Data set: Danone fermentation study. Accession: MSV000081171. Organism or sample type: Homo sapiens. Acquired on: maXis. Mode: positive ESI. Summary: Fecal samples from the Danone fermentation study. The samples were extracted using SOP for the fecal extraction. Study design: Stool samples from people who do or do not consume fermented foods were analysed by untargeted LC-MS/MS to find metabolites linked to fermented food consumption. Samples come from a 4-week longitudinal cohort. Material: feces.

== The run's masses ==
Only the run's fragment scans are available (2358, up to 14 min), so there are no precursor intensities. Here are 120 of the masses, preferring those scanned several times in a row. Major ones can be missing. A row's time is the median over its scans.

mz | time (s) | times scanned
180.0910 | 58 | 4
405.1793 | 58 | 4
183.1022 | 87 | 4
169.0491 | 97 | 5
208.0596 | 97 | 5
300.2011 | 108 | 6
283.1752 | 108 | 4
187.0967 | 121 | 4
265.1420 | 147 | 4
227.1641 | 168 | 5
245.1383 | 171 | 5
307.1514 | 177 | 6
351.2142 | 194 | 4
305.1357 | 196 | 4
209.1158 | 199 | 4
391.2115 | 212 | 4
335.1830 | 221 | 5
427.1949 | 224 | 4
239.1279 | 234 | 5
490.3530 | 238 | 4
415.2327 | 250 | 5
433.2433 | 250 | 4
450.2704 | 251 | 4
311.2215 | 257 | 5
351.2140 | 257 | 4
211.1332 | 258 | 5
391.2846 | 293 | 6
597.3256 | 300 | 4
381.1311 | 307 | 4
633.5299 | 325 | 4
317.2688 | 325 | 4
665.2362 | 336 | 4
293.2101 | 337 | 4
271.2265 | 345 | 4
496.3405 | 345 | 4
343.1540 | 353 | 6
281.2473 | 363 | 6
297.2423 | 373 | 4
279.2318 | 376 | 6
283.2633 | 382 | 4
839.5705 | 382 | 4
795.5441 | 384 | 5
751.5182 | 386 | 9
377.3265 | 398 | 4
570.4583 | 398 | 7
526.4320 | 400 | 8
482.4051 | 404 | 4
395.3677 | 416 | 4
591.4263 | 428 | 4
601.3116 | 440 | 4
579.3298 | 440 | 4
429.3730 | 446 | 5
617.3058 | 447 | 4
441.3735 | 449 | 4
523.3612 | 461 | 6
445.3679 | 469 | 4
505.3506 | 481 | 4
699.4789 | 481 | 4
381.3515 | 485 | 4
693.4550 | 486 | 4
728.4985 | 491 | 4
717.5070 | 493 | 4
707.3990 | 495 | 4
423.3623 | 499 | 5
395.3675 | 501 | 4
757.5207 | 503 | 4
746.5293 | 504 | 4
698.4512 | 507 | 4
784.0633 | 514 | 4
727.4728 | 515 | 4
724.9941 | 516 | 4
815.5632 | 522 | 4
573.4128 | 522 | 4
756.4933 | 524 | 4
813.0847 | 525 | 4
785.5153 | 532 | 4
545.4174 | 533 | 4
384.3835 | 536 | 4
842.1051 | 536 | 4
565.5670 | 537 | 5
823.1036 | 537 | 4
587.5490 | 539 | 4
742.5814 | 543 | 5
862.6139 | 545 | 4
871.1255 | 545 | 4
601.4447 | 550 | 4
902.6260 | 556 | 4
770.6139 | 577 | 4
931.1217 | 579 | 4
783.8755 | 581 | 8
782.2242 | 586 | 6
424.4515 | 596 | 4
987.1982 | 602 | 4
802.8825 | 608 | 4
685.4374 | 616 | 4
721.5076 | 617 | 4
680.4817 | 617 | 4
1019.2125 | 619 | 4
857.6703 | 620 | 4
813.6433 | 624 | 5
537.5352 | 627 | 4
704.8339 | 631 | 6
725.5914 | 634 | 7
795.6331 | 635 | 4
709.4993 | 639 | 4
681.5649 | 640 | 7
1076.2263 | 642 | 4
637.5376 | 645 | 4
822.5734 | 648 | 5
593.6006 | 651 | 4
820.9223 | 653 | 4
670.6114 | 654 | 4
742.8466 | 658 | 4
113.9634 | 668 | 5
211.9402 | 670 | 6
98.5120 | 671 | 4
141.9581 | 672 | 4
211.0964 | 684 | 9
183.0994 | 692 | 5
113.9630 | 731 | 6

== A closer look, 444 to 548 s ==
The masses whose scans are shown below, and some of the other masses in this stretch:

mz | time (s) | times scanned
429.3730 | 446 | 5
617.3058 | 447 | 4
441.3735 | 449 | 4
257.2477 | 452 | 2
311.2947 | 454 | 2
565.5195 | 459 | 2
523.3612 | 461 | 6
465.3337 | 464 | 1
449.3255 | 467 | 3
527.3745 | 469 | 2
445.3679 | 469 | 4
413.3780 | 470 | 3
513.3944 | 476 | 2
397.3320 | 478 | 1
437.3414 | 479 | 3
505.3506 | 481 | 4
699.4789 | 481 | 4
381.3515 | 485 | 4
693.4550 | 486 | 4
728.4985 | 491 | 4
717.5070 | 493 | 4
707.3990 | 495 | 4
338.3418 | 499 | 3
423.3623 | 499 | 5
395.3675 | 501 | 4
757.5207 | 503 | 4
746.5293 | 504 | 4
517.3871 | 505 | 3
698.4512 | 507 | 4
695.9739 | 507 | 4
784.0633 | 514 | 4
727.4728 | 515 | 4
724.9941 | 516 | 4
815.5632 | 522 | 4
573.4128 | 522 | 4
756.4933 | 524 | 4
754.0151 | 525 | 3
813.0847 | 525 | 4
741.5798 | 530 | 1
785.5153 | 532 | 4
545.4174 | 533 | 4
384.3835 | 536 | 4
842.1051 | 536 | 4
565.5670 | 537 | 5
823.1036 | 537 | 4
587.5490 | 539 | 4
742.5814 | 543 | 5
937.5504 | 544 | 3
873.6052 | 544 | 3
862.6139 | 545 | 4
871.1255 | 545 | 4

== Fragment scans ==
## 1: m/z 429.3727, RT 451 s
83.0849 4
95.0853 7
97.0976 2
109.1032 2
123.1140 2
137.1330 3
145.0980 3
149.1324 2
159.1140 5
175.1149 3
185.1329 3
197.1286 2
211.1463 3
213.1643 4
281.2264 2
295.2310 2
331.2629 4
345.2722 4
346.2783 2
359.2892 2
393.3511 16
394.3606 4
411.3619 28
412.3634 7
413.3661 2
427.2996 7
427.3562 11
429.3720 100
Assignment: Composition C29H49O2+; not identified further. Confidence 0.99.
Fragment ions: 83.0849 C6H11+; 95.0853 C7H11+; 137.1330 C10H17+; 149.1324 C11H17+; 185.1329 C14H17+; 213.1643 C16H21+; 331.2629 C22H35O2+ (loss of C7H14); 393.3511 C29H45+ (loss of 2 H2O); 394.3606 C29H46+•; 411.3619 C29H47O+ (loss of H2O); 429.3720 C29H49O2+ (precursor)

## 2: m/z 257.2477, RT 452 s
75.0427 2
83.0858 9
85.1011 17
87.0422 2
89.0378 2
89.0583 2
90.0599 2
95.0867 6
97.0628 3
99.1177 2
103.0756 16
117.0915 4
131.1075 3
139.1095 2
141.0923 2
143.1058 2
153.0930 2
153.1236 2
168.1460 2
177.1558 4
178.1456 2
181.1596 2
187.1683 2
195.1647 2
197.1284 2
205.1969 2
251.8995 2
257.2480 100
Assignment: Composition C16H33O2+; not identified further. Confidence 1.00.
Ranked candidates for C16H32O2 [M+H]+: Methyl pentadecanoate, CCCCCCCCCCCCCCC(=O)OC: 47%; Tetradecyl acetate, CCCCCCCCCCCCCCOC(C)=O: 4%; not listed: 49%
Fragment ions: 83.0858 C6H11+; 85.1011 C6H13+; 99.1177 C7H15+; 103.0756 C5H11O2+; 117.0915 C6H13O2+; 131.1075 C7H15O2+; 143.1058 C8H15O2+; 187.1683 C11H23O2+ (loss of C5H10); 257.2480 C16H33O2+ (precursor)

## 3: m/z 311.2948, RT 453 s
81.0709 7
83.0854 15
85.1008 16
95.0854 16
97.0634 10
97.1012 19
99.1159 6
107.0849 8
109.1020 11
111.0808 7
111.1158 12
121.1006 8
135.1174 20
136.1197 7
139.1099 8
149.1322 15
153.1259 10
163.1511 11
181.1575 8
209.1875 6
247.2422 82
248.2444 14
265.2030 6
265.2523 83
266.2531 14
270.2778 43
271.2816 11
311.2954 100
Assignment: Ion C20H39O2+, likely [M+H]+ of C20H38O2; structure open. Confidence 0.95.
Fragment ions: 83.0854 C6H11+; 85.1008 C6H13+; 95.0854 C7H11+; 97.1012 C7H13+; 99.1159 C7H15+; 107.0849 C8H11+; 109.1020 C8H13+; 111.0808 C7H11O+; 111.1158 C8H15+; 121.1006 C9H13+; 135.1174 C10H15+; 149.1322 C11H17+; 181.1575 C12H21O+; 247.2422 C18H31+; 265.2523 C18H33O+ (loss of C2H6O); 311.2954 C20H39O2+ (precursor)

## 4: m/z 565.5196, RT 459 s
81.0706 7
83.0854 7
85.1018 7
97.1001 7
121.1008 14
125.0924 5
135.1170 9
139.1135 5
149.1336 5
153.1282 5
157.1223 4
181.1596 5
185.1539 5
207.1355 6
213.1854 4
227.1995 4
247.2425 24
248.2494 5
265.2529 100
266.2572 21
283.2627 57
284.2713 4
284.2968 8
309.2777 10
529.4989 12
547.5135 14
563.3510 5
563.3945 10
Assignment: Composition C36H69O4+; not identified further. Confidence 1.00. Class: Fatty Acyls.
Fragment ions: 81.0706 C6H9+; 83.0854 C6H11+; 85.1018 C6H13+; 121.1008 C9H13+; 135.1170 C10H15+; 153.1282 C10H17O+; 157.1223 C9H17O2+; 185.1539 C11H21O2+; 213.1854 C13H25O2+; 227.1995 C14H27O2+; 247.2425 C18H31+; 265.2529 C18H33O+; 283.2627 C18H35O2+; 309.2777 C20H37O2+; 529.4989 C36H65O2+ (loss of 2 H2O)

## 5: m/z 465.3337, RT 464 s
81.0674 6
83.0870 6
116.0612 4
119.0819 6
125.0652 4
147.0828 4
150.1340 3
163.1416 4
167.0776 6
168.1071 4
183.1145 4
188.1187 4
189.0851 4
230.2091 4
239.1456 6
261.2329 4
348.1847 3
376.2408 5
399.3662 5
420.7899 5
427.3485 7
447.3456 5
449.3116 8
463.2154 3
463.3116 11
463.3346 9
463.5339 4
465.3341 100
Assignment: Composition C29H46NaO3+; not identified further. This ion alone may not settle the call.

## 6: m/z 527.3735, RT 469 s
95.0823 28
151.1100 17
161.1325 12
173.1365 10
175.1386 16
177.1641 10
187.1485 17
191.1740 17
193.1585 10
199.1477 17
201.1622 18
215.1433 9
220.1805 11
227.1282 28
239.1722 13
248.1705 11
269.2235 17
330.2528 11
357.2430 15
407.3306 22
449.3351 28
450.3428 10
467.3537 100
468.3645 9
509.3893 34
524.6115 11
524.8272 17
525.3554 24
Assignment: Ion C33H51O5+, likely [M+H]+ of C33H50O5; structure open.

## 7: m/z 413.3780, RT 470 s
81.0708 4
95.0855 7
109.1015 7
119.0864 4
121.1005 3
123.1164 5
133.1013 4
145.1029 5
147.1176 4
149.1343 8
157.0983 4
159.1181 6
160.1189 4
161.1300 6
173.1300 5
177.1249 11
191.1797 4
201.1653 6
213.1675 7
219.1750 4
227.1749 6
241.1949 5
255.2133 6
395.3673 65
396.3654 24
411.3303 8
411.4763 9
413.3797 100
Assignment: Composition C29H49O+; not identified further. Confidence 0.99. Class: Steroids and steroid derivatives.
Ranked candidates for C29H48O [M+H]+: CC(C)CCCC(C)C1CCC2C3=CC=C4CCC(O)CCC4(C)C(CCC21C)C3: 8%; Conicasterol, C=C1C(O)CCC2(C)C1CCC1=C3CCC(C(C)CCC(C)C(C)C)C3(C)CCC12: 3%; not listed: 89%
Fragment ions: 95.0855 C7H11+; 109.1015 C8H13+; 119.0864 C9H11+; 121.1005 C9H13+; 123.1164 C9H15+; 133.1013 C10H13+; 147.1176 C11H15+; 191.1797 C14H23+; 219.1750 C15H23O+; 241.1949 C18H25+; 395.3673 C29H47+ (loss of H2O); 413.3797 C29H49O+ (precursor)

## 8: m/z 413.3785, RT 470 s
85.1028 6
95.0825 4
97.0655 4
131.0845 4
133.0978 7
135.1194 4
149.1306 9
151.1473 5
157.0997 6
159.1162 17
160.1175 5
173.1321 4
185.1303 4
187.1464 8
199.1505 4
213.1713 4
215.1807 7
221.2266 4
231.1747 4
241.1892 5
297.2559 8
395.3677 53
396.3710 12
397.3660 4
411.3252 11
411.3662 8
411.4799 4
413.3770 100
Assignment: Composition C29H49O+; not identified further. Confidence 0.99.
Ranked candidates for C29H48O [M+H]+: 4,4-dimethyl-8,14-cholestadien-3beta-ol, CC(C)CCCC(C)C1CC=C2C3=C(CCC21C)C1(C)CCC(O)C(C)(C)C1CC3: 14%; CC(C)CCCC(C)C1CCC2C3=CC=C4CCC(O)CCC4(C)C(CCC21C)C3: 8%; not listed: 78%
Fragment ions: 97.0655 C6H9O+; 131.0845 C10H11+; 151.1473 C11H19+; 159.1162 C12H15+; 173.1321 C13H17+; 221.2266 C16H29+; 231.1747 C16H23O+; 297.2559 C22H33+; 395.3677 C29H47+ (loss of H2O); 413.3770 C29H49O+ (precursor)

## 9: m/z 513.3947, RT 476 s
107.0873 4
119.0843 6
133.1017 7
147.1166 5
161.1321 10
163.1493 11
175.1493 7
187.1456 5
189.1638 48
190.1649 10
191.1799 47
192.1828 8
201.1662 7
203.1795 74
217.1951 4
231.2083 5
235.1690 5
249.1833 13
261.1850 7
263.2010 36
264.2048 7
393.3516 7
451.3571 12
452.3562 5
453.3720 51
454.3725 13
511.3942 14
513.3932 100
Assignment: Composition C33H53O4+; not identified further. Confidence 1.00. Class: Prenol lipids.
Fragment ions: 133.1017 C10H13+; 147.1166 C11H15+; 161.1321 C12H17+; 189.1638 C14H21+; 191.1799 C14H23+; 203.1795 C15H23+; 217.1951 C16H25+; 235.1690 C15H23O2+; 249.1833 C16H25O2+; 261.1850 C17H25O2+; 263.2010 C17H27O2+; 393.3516 C29H45+; 451.3571 C31H47O2+ (loss of C2H6O2); 453.3720 C31H49O2+ (loss of C2H4O2); 513.3932 C33H53O4+ (precursor)

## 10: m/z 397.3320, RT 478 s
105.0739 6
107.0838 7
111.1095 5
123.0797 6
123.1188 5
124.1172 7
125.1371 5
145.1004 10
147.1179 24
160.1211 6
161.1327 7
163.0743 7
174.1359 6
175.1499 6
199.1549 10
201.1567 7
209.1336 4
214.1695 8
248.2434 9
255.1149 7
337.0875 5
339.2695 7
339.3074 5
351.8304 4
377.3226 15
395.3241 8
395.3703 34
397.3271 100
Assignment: By mass alone: 161.1327 C12H17+, 145.1004 C11H13+. No formula scored well. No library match.

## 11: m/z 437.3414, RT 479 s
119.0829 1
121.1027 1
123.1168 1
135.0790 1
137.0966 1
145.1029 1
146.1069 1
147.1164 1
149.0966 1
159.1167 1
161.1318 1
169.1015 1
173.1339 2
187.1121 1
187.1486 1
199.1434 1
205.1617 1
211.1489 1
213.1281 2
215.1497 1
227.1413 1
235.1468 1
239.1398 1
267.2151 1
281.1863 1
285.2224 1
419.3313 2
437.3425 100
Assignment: Composition C30H45O2+; not identified further. Confidence 0.94.
Fragment ions: 123.1168 C9H15+; 137.0966 C9H13O+; 147.1164 C11H15+; 149.0966 C10H13O+; 159.1167 C12H15+; 161.1318 C12H17+; 169.1015 C13H13+; 187.1121 C13H15O+; 187.1486 C14H19+; 211.1489 C16H19+; 213.1281 C15H17O+; 235.1468 C18H19+; 285.2224 C20H29O+; 419.3313 C30H43O+ (loss of H2O); 437.3425 C30H45O2+ (precursor)

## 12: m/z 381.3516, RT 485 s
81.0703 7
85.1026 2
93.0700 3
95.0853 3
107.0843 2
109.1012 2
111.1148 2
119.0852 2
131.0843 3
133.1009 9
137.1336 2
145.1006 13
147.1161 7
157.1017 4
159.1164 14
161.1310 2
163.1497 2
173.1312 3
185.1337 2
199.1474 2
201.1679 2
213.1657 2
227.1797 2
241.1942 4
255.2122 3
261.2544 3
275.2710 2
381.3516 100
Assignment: Composition C28H45+; not identified further. Confidence 0.97. Class: Steroids and steroid derivatives.
Fragment ions: 81.0703 C6H9+; 93.0700 C7H9+; 95.0853 C7H11+; 109.1012 C8H13+; 119.0852 C9H11+; 133.1009 C10H13+; 145.1006 C11H13+; 147.1161 C11H15+; 157.1017 C12H13+; 159.1164 C12H15+; 199.1474 C15H19+; 227.1797 C17H23+; 241.1942 C18H25+; 381.3516 C28H45+ (precursor)

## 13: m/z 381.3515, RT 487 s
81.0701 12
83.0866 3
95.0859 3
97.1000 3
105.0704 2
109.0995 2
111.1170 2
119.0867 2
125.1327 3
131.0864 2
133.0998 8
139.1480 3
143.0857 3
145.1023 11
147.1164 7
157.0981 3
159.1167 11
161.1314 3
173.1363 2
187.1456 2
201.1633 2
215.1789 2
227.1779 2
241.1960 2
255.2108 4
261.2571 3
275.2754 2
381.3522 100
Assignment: Composition C28H45+; not identified further. Confidence 0.97.
Fragment ions: 81.0701 C6H9+; 95.0859 C7H11+; 105.0704 C8H9+; 111.1170 C8H15+; 125.1327 C9H17+; 139.1480 C10H19+; 143.0857 C11H11+; 147.1164 C11H15+; 159.1167 C12H15+; 161.1314 C12H17+; 201.1633 C15H21+; 215.1789 C16H23+; 227.1779 C17H23+; 241.1960 C18H25+; 255.2108 C19H27+; 261.2571 C19H33+; 381.3522 C28H45+ (precursor)

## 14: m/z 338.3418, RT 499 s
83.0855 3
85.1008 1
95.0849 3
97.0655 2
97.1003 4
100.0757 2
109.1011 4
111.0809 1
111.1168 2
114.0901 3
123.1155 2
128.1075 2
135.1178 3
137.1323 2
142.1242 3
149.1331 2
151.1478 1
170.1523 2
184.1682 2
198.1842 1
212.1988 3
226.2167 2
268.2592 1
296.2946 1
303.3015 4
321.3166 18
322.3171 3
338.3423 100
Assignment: Ion C22H44NO+, likely [M+H]+ of C22H43NO; structure open. Confidence 0.97. Class: Fatty Acyls.
Fragment ions: 83.0855 C6H11+; 85.1008 C6H13+; 95.0849 C7H11+; 97.0655 C6H9O+; 97.1003 C7H13+; 100.0757 C5H10NO+; 109.1011 C8H13+; 111.0809 C7H11O+; 111.1168 C8H15+; 128.1075 C7H14NO+; 137.1323 C10H17+; 149.1331 C11H17+; 151.1478 C11H19+; 198.1842 C12H24NO+; 226.2167 C14H28NO+; 296.2946 C19H38NO+ (loss of C3H6); 321.3166 C22H41O+ (loss of NH3); 338.3423 C22H44NO+ (precursor)

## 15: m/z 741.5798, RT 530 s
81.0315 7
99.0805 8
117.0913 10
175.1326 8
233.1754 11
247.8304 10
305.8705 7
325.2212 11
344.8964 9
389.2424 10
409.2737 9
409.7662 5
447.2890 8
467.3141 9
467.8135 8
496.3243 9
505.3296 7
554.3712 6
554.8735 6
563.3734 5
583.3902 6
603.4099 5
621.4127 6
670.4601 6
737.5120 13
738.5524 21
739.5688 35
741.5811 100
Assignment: By mass alone: 117.0913 C6H13O2+, 99.0805 C6H11O+. No formula scored well. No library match.

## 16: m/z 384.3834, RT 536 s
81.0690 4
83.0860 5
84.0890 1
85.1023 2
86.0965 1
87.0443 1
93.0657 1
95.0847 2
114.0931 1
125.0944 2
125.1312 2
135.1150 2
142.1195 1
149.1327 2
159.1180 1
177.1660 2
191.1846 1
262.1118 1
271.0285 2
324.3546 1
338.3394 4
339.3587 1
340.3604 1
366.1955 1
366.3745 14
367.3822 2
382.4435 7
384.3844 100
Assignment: Composition C24H50NO2+; not identified further. Confidence 0.96.
Ranked candidates for C24H49NO2 [M+H]+: NAE 22:0, CCCCCCCCCCCCCCCCCCCCCC(=O)NCCO: 5%; 8-(hexadecylamino)octanoic acid, CCCCCCCCCCCCCCCCNCCCCCCCC(=O)O: 4%; not listed: 91%
Fragment ions: 81.0690 C6H9+; 83.0860 C6H11+; 86.0965 C5H12N+; 87.0443 C4H7O2+; 95.0847 C7H11+; 149.1327 C11H17+; 366.3745 C24H48NO+ (loss of H2O); 384.3844 C24H50NO2+ (precursor)

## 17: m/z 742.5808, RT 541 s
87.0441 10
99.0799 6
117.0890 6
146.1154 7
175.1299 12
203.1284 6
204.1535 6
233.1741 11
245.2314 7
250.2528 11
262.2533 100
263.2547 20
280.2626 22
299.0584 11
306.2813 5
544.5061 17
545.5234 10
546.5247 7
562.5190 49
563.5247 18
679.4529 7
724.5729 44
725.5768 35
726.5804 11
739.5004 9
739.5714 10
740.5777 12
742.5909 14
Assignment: Ion C42H80NO9+, likely [M+H]+ of C42H79NO9; structure open. Confidence 0.95. Class: Sphingolipids.
Fragment ions: 87.0441 C4H7O2+; 99.0799 C6H11O+; 203.1284 C10H19O4+; 233.1741 C12H25O4+; 250.2528 C17H32N+; 262.2533 C18H32N+; 280.2626 C18H34NO+; 546.5247 C36H68NO2+; 562.5190 C36H68NO3+; 724.5729 C42H78NO8+ (loss of H2O); 725.5768 C42H79NO8+•; 742.5909 C42H80NO9+ (precursor)

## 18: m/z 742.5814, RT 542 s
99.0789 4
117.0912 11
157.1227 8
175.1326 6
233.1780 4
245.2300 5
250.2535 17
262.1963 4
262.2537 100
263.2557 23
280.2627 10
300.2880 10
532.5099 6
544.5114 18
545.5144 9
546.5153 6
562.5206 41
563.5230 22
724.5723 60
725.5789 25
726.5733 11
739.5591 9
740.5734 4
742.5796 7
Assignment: Ion C42H80NO9+, likely [M+H]+ of C42H79NO9; structure open. Confidence 0.98. Class: Sphingolipids.
Fragment ions: 117.0912 C6H13O2+; 157.1227 C9H17O2+; 175.1326 C9H19O3+; 250.2535 C17H32N+; 262.2537 C18H32N+; 280.2627 C18H34NO+; 300.2880 C18H38NO2+; 532.5099 C35H66NO2+; 544.5114 C36H66NO2+; 545.5144 C33H69O5+; 562.5206 C36H68NO3+; 724.5723 C42H78NO8+ (loss of H2O); 725.5789 C42H79NO8+•; 742.5796 C42H80NO9+ (precursor)

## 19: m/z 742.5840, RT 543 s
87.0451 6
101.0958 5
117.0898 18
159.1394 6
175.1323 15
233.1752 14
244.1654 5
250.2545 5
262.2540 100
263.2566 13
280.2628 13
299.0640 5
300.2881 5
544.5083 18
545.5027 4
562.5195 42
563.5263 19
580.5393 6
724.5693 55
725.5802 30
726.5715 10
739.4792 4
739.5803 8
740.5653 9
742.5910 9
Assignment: Ion C42H80NO9+, likely [M+H]+ of C42H79NO9; structure open. Confidence 0.97. Class: Sphingolipids.
Fragment ions: 101.0958 C6H13O+; 175.1323 C9H19O3+; 233.1752 C12H25O4+; 262.2540 C18H32N+; 280.2628 C18H34NO+; 300.2881 C18H38NO2+; 544.5083 C36H66NO2+; 562.5195 C36H68NO3+; 724.5693 C42H78NO8+ (loss of H2O); 725.5802 C42H79NO8+•; 742.5910 C42H80NO9+ (precursor)

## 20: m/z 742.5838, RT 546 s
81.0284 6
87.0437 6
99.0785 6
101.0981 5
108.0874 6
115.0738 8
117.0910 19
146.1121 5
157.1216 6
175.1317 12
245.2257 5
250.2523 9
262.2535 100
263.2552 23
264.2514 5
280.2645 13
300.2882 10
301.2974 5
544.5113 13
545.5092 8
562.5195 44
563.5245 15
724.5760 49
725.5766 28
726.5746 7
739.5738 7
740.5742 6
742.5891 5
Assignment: Ion C42H80NO9+, likely [M+H]+ of C42H79NO9; structure open. Confidence 0.97. Class: Sphingolipids.
Fragment ions: 87.0437 C4H7O2+; 117.0910 C6H13O2+; 157.1216 C9H17O2+; 245.2257 C18H29+; 250.2523 C17H32N+; 262.2535 C18H32N+; 280.2645 C18H34NO+; 300.2882 C18H38NO2+; 544.5113 C36H66NO2+; 545.5092 C40H65+; 562.5195 C36H68NO3+; 725.5766 C42H79NO8+•; 742.5891 C42H80NO9+ (precursor)

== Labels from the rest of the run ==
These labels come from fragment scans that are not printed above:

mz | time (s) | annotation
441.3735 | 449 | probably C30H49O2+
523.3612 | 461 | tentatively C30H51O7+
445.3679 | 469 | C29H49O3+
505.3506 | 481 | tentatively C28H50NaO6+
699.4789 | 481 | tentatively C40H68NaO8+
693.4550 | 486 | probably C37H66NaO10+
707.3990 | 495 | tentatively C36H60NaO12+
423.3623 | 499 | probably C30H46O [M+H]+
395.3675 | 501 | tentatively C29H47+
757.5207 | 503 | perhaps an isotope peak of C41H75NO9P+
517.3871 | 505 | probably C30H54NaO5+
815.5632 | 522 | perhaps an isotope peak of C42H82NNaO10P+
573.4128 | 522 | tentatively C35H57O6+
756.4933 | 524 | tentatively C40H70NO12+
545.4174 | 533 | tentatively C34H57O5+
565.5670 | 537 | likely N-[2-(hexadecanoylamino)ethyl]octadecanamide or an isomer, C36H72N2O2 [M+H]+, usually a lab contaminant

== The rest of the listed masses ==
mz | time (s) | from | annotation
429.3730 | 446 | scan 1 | C29H49O2+
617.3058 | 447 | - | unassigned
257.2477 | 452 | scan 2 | C16H33O2+
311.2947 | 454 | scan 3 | probably C20H38O2 [M+H]+
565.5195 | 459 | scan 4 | C36H69O4+
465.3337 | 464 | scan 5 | probably C29H46NaO3+
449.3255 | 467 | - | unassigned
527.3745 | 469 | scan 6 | probably C33H50O5 [M+H]+
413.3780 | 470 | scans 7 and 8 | C29H49O+
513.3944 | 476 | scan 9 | C33H53O4+
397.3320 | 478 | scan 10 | unassigned
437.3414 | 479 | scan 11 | C30H45O2+
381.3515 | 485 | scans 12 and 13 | C28H45+
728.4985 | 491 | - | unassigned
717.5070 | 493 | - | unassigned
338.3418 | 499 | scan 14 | probably C22H43NO [M+H]+
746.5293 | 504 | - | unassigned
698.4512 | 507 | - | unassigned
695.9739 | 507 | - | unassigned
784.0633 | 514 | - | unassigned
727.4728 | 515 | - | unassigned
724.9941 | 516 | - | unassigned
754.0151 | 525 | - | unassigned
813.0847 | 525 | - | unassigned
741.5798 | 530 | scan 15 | unassigned
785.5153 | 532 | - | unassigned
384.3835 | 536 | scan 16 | C24H50NO2+
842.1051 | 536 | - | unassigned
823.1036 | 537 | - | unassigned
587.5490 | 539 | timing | probably [M+Na]+ of the molecule that gives 565.5670 (likely N-[2-(hexadecanoylamino)ethyl]octadecanamide or an isomer), usually a lab contaminant
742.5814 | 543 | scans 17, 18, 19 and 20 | probably C42H79NO9 [M+H]+
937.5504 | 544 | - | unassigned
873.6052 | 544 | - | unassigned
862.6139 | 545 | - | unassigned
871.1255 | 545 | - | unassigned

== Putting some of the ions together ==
- At 537 s, 2 masses probably come from one molecule, likely N-[2-(hexadecanoylamino)ethyl]octadecanamide or an isomer (C36H72N2O2), usually a lab contaminant: 565.5670 [M+H]+ and 587.5490 [M+Na]+.